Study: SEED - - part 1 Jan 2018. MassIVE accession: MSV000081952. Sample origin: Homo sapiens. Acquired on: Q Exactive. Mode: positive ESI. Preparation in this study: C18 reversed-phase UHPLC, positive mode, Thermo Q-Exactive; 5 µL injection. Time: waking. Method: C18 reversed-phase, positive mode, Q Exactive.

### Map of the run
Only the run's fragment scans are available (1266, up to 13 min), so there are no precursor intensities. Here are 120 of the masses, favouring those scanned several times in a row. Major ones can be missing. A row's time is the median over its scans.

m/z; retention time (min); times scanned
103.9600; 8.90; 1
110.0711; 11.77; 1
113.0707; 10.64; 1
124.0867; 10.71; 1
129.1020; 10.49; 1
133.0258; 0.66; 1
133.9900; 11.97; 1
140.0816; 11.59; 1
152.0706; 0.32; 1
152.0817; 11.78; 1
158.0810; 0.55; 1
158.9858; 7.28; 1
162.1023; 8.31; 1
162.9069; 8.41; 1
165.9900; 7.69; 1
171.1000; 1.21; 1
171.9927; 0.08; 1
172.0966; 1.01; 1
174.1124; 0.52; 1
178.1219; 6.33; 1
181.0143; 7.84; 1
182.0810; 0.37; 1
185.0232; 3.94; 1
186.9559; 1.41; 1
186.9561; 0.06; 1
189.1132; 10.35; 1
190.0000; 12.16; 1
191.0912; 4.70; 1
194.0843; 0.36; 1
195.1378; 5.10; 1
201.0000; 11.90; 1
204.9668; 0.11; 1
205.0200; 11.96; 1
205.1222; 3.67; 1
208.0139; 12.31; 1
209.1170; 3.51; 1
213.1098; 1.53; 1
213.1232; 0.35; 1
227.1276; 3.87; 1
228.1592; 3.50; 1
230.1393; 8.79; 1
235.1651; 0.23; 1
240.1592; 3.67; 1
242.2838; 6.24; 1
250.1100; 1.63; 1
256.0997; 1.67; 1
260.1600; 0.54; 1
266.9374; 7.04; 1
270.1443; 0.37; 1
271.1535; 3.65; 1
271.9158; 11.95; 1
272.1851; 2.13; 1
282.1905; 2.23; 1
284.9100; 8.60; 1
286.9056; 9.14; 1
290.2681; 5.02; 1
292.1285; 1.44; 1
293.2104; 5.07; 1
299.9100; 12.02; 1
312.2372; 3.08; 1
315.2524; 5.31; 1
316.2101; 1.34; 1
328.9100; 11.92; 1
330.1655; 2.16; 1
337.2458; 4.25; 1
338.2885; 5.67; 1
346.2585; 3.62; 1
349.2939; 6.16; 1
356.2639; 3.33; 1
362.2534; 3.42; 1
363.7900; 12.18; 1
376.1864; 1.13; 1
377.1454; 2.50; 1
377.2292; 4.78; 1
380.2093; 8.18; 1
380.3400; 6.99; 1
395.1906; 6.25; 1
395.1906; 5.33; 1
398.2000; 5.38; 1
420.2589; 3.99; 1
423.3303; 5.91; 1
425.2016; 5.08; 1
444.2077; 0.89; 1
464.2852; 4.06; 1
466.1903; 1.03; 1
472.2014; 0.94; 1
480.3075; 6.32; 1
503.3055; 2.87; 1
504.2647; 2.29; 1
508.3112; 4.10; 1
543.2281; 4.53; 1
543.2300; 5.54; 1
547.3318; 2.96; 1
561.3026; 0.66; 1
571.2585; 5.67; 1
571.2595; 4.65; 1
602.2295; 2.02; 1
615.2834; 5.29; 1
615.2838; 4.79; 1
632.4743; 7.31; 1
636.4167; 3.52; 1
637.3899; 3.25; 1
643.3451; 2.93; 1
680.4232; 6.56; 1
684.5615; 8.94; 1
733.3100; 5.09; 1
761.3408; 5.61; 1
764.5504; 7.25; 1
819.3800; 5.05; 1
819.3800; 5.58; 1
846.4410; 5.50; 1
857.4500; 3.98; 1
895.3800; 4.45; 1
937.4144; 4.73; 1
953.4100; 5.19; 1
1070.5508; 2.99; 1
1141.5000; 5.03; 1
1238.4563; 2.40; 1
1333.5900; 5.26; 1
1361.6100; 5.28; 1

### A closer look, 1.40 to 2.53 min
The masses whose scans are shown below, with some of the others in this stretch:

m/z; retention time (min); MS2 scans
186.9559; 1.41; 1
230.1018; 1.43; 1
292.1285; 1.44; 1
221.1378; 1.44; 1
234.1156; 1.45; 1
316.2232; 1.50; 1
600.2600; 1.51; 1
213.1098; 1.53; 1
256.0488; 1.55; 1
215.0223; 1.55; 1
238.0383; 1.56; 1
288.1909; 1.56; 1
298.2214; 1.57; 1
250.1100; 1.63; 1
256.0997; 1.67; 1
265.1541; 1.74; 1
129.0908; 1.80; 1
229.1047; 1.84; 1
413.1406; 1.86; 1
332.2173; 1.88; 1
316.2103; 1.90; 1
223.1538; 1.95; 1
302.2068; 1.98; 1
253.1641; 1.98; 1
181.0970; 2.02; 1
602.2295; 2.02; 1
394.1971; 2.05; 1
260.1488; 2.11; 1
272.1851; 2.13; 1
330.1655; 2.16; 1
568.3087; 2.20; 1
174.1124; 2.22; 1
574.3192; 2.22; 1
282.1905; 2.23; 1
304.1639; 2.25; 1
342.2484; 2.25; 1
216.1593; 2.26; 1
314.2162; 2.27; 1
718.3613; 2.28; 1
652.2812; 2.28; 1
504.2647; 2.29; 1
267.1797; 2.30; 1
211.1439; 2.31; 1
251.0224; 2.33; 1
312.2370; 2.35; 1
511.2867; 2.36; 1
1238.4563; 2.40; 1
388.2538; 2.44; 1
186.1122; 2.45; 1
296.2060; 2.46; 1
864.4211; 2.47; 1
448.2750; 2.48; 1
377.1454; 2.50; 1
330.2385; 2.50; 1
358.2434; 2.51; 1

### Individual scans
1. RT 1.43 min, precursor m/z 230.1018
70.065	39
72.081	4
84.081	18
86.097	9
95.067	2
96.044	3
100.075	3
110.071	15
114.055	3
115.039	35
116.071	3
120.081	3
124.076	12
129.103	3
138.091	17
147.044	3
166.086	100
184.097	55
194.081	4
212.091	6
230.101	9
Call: Likely formula C10H15NO5 ([M+H]+, ion C10H16NO5+). Estimated probability 0.97. Likely class: Carboxylic acids and derivatives.
Assigned peaks:
  230.101 precursor
  212.091 C10H14NO4+ loss of H2O
  194.081 C10H12NO3+ loss of 2 H2O
  184.097 C9H14NO3+ loss of CH2O2
  166.086 C9H12NO2+ loss of CH2O2 + H2O
  138.091 C8H12NO+ loss of C2H4O4
  124.076 C7H10NO+ loss of C3H6O4
  115.039 C5H7O3+ loss of C5H9NO2
  86.097 C5H12N+ loss of C5H4O5
  84.081 C5H10N+ loss of C5H6O5
  70.065 C4H8N+ loss of C6H8O5
Chance of each structure for C10H15NO5 [M+H]+:
  36% 1-(4-carboxybutanoyl)pyrrolidine-2-carboxylic acid, O=C(O)CCCC(=O)N1CCCC1C(=O)O
  64% other

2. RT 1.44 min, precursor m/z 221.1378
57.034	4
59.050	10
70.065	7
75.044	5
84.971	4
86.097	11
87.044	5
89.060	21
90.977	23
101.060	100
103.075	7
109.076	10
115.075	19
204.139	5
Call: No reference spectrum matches. No confident formula. Small ions: 109.076 C6H9N2+, 103.075 C5H11O2+, 101.060 C5H9O2+, 89.060 C4H9O2+, 87.044 C4H7O2+, 86.097 C5H12N+, 75.044 C3H7O2+, 70.065 C4H8N+, 59.050 C3H7O+. Possible markers: 89.060 (polyethylene glycol unit).

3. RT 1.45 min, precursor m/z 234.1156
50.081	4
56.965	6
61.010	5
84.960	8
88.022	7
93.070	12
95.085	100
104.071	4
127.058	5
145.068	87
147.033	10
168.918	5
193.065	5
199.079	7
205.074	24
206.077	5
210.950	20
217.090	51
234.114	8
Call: The ion is C10H20NO3S+. Estimated probability 0.98.
Assigned peaks:
  234.114 precursor
  217.090 C10H17O3S+ loss of NH3
  199.079 C10H15O2S+ loss of H2O + NH3
  145.068 C7H13OS+ loss of C3H7NO2
  127.058 C7H11S+ loss of C3H9NO3
  104.071 C4H10NO2+ loss of C6H10OS
  95.085 C7H11+ loss of C3H9NO3S
  93.070 C7H9+
  88.022 C3H6NS+ loss of C7H14O3
  61.010 C2H5S+ loss of C8H15NO3

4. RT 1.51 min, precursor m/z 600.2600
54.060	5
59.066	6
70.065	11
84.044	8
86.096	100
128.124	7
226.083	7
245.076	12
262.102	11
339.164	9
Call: Likely formula C24H37N7O11 ([M+H]+, ion C24H38N7O11+). This scan alone may not settle the call. Estimated probability 0.86.
Assigned peaks:
  339.164 C14H27O9+
  262.102 C9H16N3O6+
  245.076 C9H13N2O6+
  86.096 C5H12N+
  84.044 C4H6NO+
  70.065 C4H8N+

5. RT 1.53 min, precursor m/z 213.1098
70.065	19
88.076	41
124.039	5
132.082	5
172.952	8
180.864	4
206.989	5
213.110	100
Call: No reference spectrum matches. No confident formula. Small ions: 88.076 C4H10NO+, 70.065 C4H8N+. Possible markers: 70.065 (proline immonium).

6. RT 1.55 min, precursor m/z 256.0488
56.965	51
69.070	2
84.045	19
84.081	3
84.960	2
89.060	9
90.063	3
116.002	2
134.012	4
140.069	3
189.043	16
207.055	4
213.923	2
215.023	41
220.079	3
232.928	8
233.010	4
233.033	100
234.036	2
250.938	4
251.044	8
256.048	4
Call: Reads as calcium adduct ion (CaC9H14NO5+). Estimated probability 0.63.

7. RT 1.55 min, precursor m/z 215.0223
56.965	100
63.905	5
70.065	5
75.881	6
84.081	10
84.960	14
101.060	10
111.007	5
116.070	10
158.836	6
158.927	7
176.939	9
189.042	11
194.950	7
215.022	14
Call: Likely inorganic or metal-containing ion. Estimated probability 0.80.

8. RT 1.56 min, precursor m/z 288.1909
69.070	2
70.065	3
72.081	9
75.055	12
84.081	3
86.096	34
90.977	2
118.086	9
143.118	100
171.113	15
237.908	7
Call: Likely formula C13H25N3O4 ([M+H]+, ion C13H26N3O4+). Estimated probability 0.97.
Assigned peaks:
  171.113 C8H15N2O2+ loss of C5H11NO2
  143.118 C7H15N2O+ loss of C6H11NO3
  118.086 C5H12NO2+ loss of C8H14N2O2
  86.096 C5H12N+
  75.055 C2H7N2O+
  72.081 C4H10N+
Chance of each structure for C13H25N3O4 [M+H]+:
  23% Gly-Ile-Val, CCC(C)C(NC(=O)CN)C(=O)NC(C(=O)O)C(C)C
  7% Gly-Leu-Val, CC(C)CC(NC(=O)CN)C(=O)NC(C(=O)O)C(C)C
  70% other

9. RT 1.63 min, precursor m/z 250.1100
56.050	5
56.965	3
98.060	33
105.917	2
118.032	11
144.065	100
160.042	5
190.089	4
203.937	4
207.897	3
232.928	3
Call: Likely formula C10H19NO4S ([M+H]+, ion C10H20NO4S+). Estimated probability 0.76. Likely class: Carboxylic acids and derivatives.
Assigned peaks:
  190.089 C8H16NO2S+ loss of C2H4O2
  160.042 C6H10NO2S+ loss of C4H10O2
  144.065 C6H10NO3+ loss of C4H10OS
  118.032 C4H8NOS+ loss of C6H12O3
  98.060 C5H8NO+ loss of C5H12O3S
  56.050 C3H6N+ loss of C7H14O4S

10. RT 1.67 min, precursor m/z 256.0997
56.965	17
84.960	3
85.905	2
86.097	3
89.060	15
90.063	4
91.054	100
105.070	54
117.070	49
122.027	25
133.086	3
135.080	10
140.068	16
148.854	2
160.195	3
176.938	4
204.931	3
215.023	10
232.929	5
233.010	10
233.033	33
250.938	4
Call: Likely formula C12H17NO3S ([M+H]+, ion C12H18NO3S+). Estimated probability 0.90.
Assigned peaks:
  135.080 C9H11O+ loss of C3H7NO2S
  122.027 C3H8NO2S+ loss of C9H10O
  117.070 C9H9+ loss of C3H9NO3S
  105.070 C8H9+ loss of C4H9NO3S
  91.054 C7H7+ loss of C5H11NO3S
Chance of each structure for C12H17NO3S [M+H]+:
  16% NC(CSC(CCO)c1ccccc1)C(=O)O (in silico)
  84% other

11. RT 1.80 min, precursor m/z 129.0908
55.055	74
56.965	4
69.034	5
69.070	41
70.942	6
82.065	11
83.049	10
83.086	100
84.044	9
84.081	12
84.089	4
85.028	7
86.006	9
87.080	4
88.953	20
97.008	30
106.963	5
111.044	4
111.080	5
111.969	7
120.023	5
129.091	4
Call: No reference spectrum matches. No confident formula. Precursor loses CH2O2 to 83.086, C2H6O to 83.049, C2H4O2 to 69.070. Small ions: 111.080 C7H11O+, 85.028 C4H5O2+, 84.081 C5H10N+, 84.044 C4H6NO+, 83.086 C6H11+, 83.049 C5H7O+, 82.065 C5H8N+, 69.070 C5H9+, 55.055 C4H7+.

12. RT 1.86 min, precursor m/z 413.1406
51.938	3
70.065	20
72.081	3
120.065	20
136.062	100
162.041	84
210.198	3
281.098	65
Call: Likely N6-Threonylcarbamoyladenosine, CC(O)C(NC(=O)Nc1ncnc2c1ncn2C1OC(CO)C(O)C1O)C(=O)O (C15H20N6O8, [M+H]+). Estimated probability 0.76. Likely class: Purine nucleosides.
Assigned peaks:
  281.098 C10H13N6O4+ from *n1cnc2c(NC(=O)NC(C(=O)O)C(C)O)ncnc21
  162.041 C6H4N5O+
  136.062 C5H6N5+ protonated adenine
  120.065 C4H10NO3+ from *NC(C(=O)O)C(C)O
  70.065 C4H8N+
Chance of each structure for C15H20N6O8 [M+H]+:
  76% N6-Threonylcarbamoyladenosine, CC(O)C(NC(=O)Nc1ncnc2c1ncn2C1OC(CO)C(O)C1O)C(=O)O
  24% other

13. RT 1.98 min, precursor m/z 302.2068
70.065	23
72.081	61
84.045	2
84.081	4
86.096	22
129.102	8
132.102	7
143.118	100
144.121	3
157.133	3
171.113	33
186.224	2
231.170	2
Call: Level 3: related to the [M+H]+ ion of H-Leu-Ile-OH, CCC(C)C(NC(=O)C(N)CC(C)C)C(=O)O, with +C2H3NO (+57.0215 Da). Formula C14H27N3O4, [M+H]+. The formula is firmer than the structure.
Assigned peaks:
  143.118 C7H15N2O+ loss of C7H13NO3
  132.102 C6H14NO2+ loss of C8H14N2O2
  129.102 C6H13N2O+ loss of C8H15NO3
  86.096 C5H12N+
  84.081 C5H10N+
  72.081 C4H10N+
  70.065 C4H8N+

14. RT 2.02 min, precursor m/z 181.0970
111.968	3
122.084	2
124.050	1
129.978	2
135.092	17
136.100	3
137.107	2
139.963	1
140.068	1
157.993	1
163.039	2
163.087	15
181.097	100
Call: The ion is C9H13N2O2+. Estimated probability 1.00.
Assigned peaks:
  181.097 precursor
  163.087 C9H11N2O+ loss of H2O
  137.107 C8H13N2+ loss of CO2
  136.100 C8H12N2+•
  135.092 C8H11N2+ loss of CH2O2

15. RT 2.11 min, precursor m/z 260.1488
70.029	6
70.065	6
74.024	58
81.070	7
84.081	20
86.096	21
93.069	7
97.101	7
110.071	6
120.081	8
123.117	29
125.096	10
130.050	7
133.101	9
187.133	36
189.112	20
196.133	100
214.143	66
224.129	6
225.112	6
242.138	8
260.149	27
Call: Likely formula C12H21NO5 ([M+H]+, ion C12H22NO5+). Estimated probability 0.97.
Assigned peaks:
  260.149 precursor
  242.138 C12H20NO4+ loss of H2O
  225.112 C12H17O4+ loss of H2O + NH3
  224.129 C12H18NO3+ loss of 2 H2O
  214.143 C11H20NO3+ loss of CH2O2
  196.133 C11H18NO2+ loss of CH2O2 + H2O
  189.112 C9H17O4+ loss of C3H5NO
  187.133 C10H19O3+ loss of C2H3NO2
  133.101 C10H13+
  130.050 C5H8NO3+ loss of C7H14O2
  125.096 C8H13O+ loss of C4H9NO4
  123.117 C9H15+ loss of C3H7NO5
  120.081 C8H10N+
  97.101 C7H13+ loss of C5H9NO5
  93.069 C7H9+ loss of C5H13NO5
  86.096 C5H12N+ loss of C7H10O5
  84.081 C5H10N+ loss of C7H12O5
  81.070 C6H9+ loss of C6H13NO5
  74.024 C2H4NO2+ loss of C10H18O3
  70.065 C4H8N+ loss of C8H14O5
  70.029 C3H4NO+ loss of C9H18O4

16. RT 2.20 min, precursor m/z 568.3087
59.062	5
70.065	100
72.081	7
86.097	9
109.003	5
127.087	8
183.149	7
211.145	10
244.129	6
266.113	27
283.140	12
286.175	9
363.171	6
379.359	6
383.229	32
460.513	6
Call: Likely formula C25H41N7O8 ([M+H]+, ion C25H42N7O8+). Estimated probability 0.91. Likely class: Polypeptides.
Assigned peaks:
  383.229 C18H31N4O5+ loss of C7H11N3O3
  363.171 C22H23N2O3+
  286.175 C13H24N3O4+
  266.113 C12H16N3O4+
  211.145 C11H19N2O2+
  183.149 C10H19N2O+
  127.087 C6H11N2O+
  109.003 C4HN2O2+
  86.097 C5H12N+
  72.081 C4H10N+
  70.065 C4H8N+

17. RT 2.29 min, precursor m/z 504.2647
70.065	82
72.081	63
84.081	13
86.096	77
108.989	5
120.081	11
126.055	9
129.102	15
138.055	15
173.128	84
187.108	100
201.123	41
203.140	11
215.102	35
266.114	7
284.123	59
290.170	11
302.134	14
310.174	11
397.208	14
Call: Likely formula C21H37N5O9 ([M+H]+, ion C21H38N5O9+). Estimated probability 0.98. Likely class: Carboxylic acids and derivatives.
Assigned peaks:
  397.208 C18H29N4O6+ loss of C3H9NO3
  302.134 C12H20N3O6+
  290.170 C12H24N3O5+
  284.123 C12H18N3O5+
  266.114 C12H16N3O4+
  215.102 C9H15N2O4+
  203.140 C9H19N2O3+
  201.123 C9H17N2O3+
  187.108 C8H15N2O3+
  173.128 C8H17N2O2+
  138.055 C7H8NO2+
  129.102 C6H13N2O+
  126.055 C6H8NO2+
  120.081 C8H10N+
  86.096 C5H12N+
  84.081 C5H10N+
  72.081 C4H10N+
  70.065 C4H8N+

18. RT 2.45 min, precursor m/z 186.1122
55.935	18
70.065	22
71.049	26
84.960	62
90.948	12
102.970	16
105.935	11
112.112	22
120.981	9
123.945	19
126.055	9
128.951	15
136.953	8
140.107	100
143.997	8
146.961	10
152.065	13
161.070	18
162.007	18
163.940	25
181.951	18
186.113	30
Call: The ion is C9H16NO3+. This scan alone may not settle the call. Much of the strong signal is not assigned to this ion.

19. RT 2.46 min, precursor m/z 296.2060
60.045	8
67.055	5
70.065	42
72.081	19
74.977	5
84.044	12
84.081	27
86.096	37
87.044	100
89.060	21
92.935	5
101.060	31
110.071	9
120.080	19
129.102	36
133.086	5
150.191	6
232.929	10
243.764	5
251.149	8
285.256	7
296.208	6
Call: Best ion formula, uncertain: C13H30NO6+. This scan alone may not settle the call. Estimated probability 0.74.
Assigned peaks:
  296.208 precursor
  251.149 C11H23O6+ loss of C2H7N
  133.086 C6H13O3+ loss of C7H17NO3
  101.060 C5H9O2+
  89.060 C4H9O2+
  87.044 C4H7O2+
  67.055 C5H7+

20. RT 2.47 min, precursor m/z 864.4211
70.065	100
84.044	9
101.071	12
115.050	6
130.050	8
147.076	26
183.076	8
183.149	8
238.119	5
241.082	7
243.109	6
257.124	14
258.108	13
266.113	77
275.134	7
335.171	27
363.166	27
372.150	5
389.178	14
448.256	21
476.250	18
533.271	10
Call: Best ion formula, uncertain: C37H58N11O13+. Estimated probability 0.60.
Assigned peaks:
  266.113 C12H16N3O4+
  258.108 C10H16N3O5+
  241.082 C10H13N2O5+
  238.119 C11H16N3O3+
  183.149 C10H19N2O+
  183.076 C8H11N2O3+
  147.076 C5H11N2O3+
  130.050 C5H8NO3+
  115.050 C4H7N2O2+
  101.071 C4H9N2O+
  84.044 C4H6NO+
  70.065 C4H8N+

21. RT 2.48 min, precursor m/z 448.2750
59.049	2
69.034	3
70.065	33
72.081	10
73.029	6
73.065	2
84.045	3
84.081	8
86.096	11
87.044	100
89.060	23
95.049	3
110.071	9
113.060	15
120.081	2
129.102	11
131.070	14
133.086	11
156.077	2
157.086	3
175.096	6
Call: Best ion formula, uncertain: C18H42NO11+. Estimated probability 0.61.
Assigned peaks:
  175.096 C8H15O4+
  133.086 C6H13O3+
  131.070 C6H11O3+
  113.060 C6H9O2+
  89.060 C4H9O2+
  87.044 C4H7O2+
  73.029 C3H5O2+

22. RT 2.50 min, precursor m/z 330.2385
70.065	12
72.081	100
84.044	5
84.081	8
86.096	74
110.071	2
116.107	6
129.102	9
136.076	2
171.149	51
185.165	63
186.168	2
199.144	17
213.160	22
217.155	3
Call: Tentatively Val-Val-Ile, CCC(C)C(NC(=O)C(NC(=O)C(N)C(C)C)C(C)C)C(=O)O or a related isomer (C16H31N3O4, [M+H]+). Estimated probability 0.53. Likely class: Polypeptides.
Assigned peaks:
  213.160 C11H21N2O2+ loss of C5H11NO2
  199.144 C10H19N2O2+ loss of C6H13NO2
  185.165 C10H21N2O+ loss of C6H11NO3
  171.149 C9H19N2O+ loss of C7H13NO3
  129.102 C6H13N2O+
  116.107 C6H14NO+
  86.096 C5H12N+
  84.081 C5H10N+
  84.044 C4H6NO+
  72.081 C4H10N+
  70.065 C4H8N+
Chance of each structure for C16H31N3O4 [M+H]+:
  21% Val-Val-Ile, CCC(C)C(NC(=O)C(NC(=O)C(N)C(C)C)C(C)C)C(=O)O
  13% Val-Ile-Val, CCC(C)C(NC(=O)C(N)C(C)C)C(=O)NC(C(=O)O)C(C)C
  66% other

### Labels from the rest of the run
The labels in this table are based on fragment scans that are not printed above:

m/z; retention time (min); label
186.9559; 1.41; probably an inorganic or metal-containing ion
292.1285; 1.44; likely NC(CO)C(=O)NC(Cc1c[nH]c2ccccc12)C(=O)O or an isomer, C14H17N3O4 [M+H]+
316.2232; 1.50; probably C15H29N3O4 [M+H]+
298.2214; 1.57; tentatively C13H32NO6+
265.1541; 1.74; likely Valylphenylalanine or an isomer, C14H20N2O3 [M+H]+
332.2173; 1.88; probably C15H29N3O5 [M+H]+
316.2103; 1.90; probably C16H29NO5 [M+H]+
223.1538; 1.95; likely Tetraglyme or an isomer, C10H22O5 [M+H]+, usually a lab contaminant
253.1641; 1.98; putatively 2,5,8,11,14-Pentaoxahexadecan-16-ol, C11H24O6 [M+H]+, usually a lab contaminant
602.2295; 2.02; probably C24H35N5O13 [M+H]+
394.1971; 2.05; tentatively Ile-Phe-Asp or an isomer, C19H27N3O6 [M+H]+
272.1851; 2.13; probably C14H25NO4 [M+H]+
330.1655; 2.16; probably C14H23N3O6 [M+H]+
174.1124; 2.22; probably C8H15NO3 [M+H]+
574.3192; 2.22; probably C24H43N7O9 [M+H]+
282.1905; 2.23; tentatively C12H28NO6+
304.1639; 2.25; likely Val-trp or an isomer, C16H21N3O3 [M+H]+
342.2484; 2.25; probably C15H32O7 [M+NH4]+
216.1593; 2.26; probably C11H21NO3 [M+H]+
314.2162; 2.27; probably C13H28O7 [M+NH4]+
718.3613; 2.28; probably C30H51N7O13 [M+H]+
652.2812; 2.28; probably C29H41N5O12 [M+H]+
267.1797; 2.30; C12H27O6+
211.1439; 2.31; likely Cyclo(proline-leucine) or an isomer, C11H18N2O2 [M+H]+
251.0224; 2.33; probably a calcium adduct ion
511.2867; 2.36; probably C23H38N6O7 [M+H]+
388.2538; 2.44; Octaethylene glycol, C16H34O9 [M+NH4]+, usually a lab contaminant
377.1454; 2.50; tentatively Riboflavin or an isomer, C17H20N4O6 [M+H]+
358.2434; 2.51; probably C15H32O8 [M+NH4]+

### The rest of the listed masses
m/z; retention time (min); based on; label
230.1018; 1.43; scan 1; probably C10H15NO5 [M+H]+
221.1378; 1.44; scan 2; no label
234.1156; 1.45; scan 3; C10H20NO3S+
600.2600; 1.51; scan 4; probably C24H37N7O11 [M+H]+
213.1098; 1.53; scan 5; no label
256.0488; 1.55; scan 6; probably a calcium adduct ion
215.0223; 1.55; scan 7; probably an inorganic or metal-containing ion
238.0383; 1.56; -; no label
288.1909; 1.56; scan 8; probably C13H25N3O4 [M+H]+
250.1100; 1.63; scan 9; probably C10H19NO4S [M+H]+
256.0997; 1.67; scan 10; probably C12H17NO3S [M+H]+
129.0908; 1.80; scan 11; no label
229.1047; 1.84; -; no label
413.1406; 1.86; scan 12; likely N6-Threonylcarbamoyladenosine, C15H20N6O8 [M+H]+
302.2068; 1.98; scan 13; probably C14H27N3O4 [M+H]+
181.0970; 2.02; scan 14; C9H13N2O2+
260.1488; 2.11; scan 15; probably C12H21NO5 [M+H]+
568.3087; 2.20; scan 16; probably C25H41N7O8 [M+H]+
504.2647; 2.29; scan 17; probably C21H37N5O9 [M+H]+
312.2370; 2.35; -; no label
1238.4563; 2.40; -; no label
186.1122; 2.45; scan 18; probably C9H16NO3+ (the spectrum may be mixed)
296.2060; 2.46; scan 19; tentatively C13H30NO6+
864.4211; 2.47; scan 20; tentatively C37H58N11O13+
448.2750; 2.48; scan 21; tentatively C18H42NO11+
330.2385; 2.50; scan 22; tentatively Val-Val-Ile or an isomer, C16H31N3O4 [M+H]+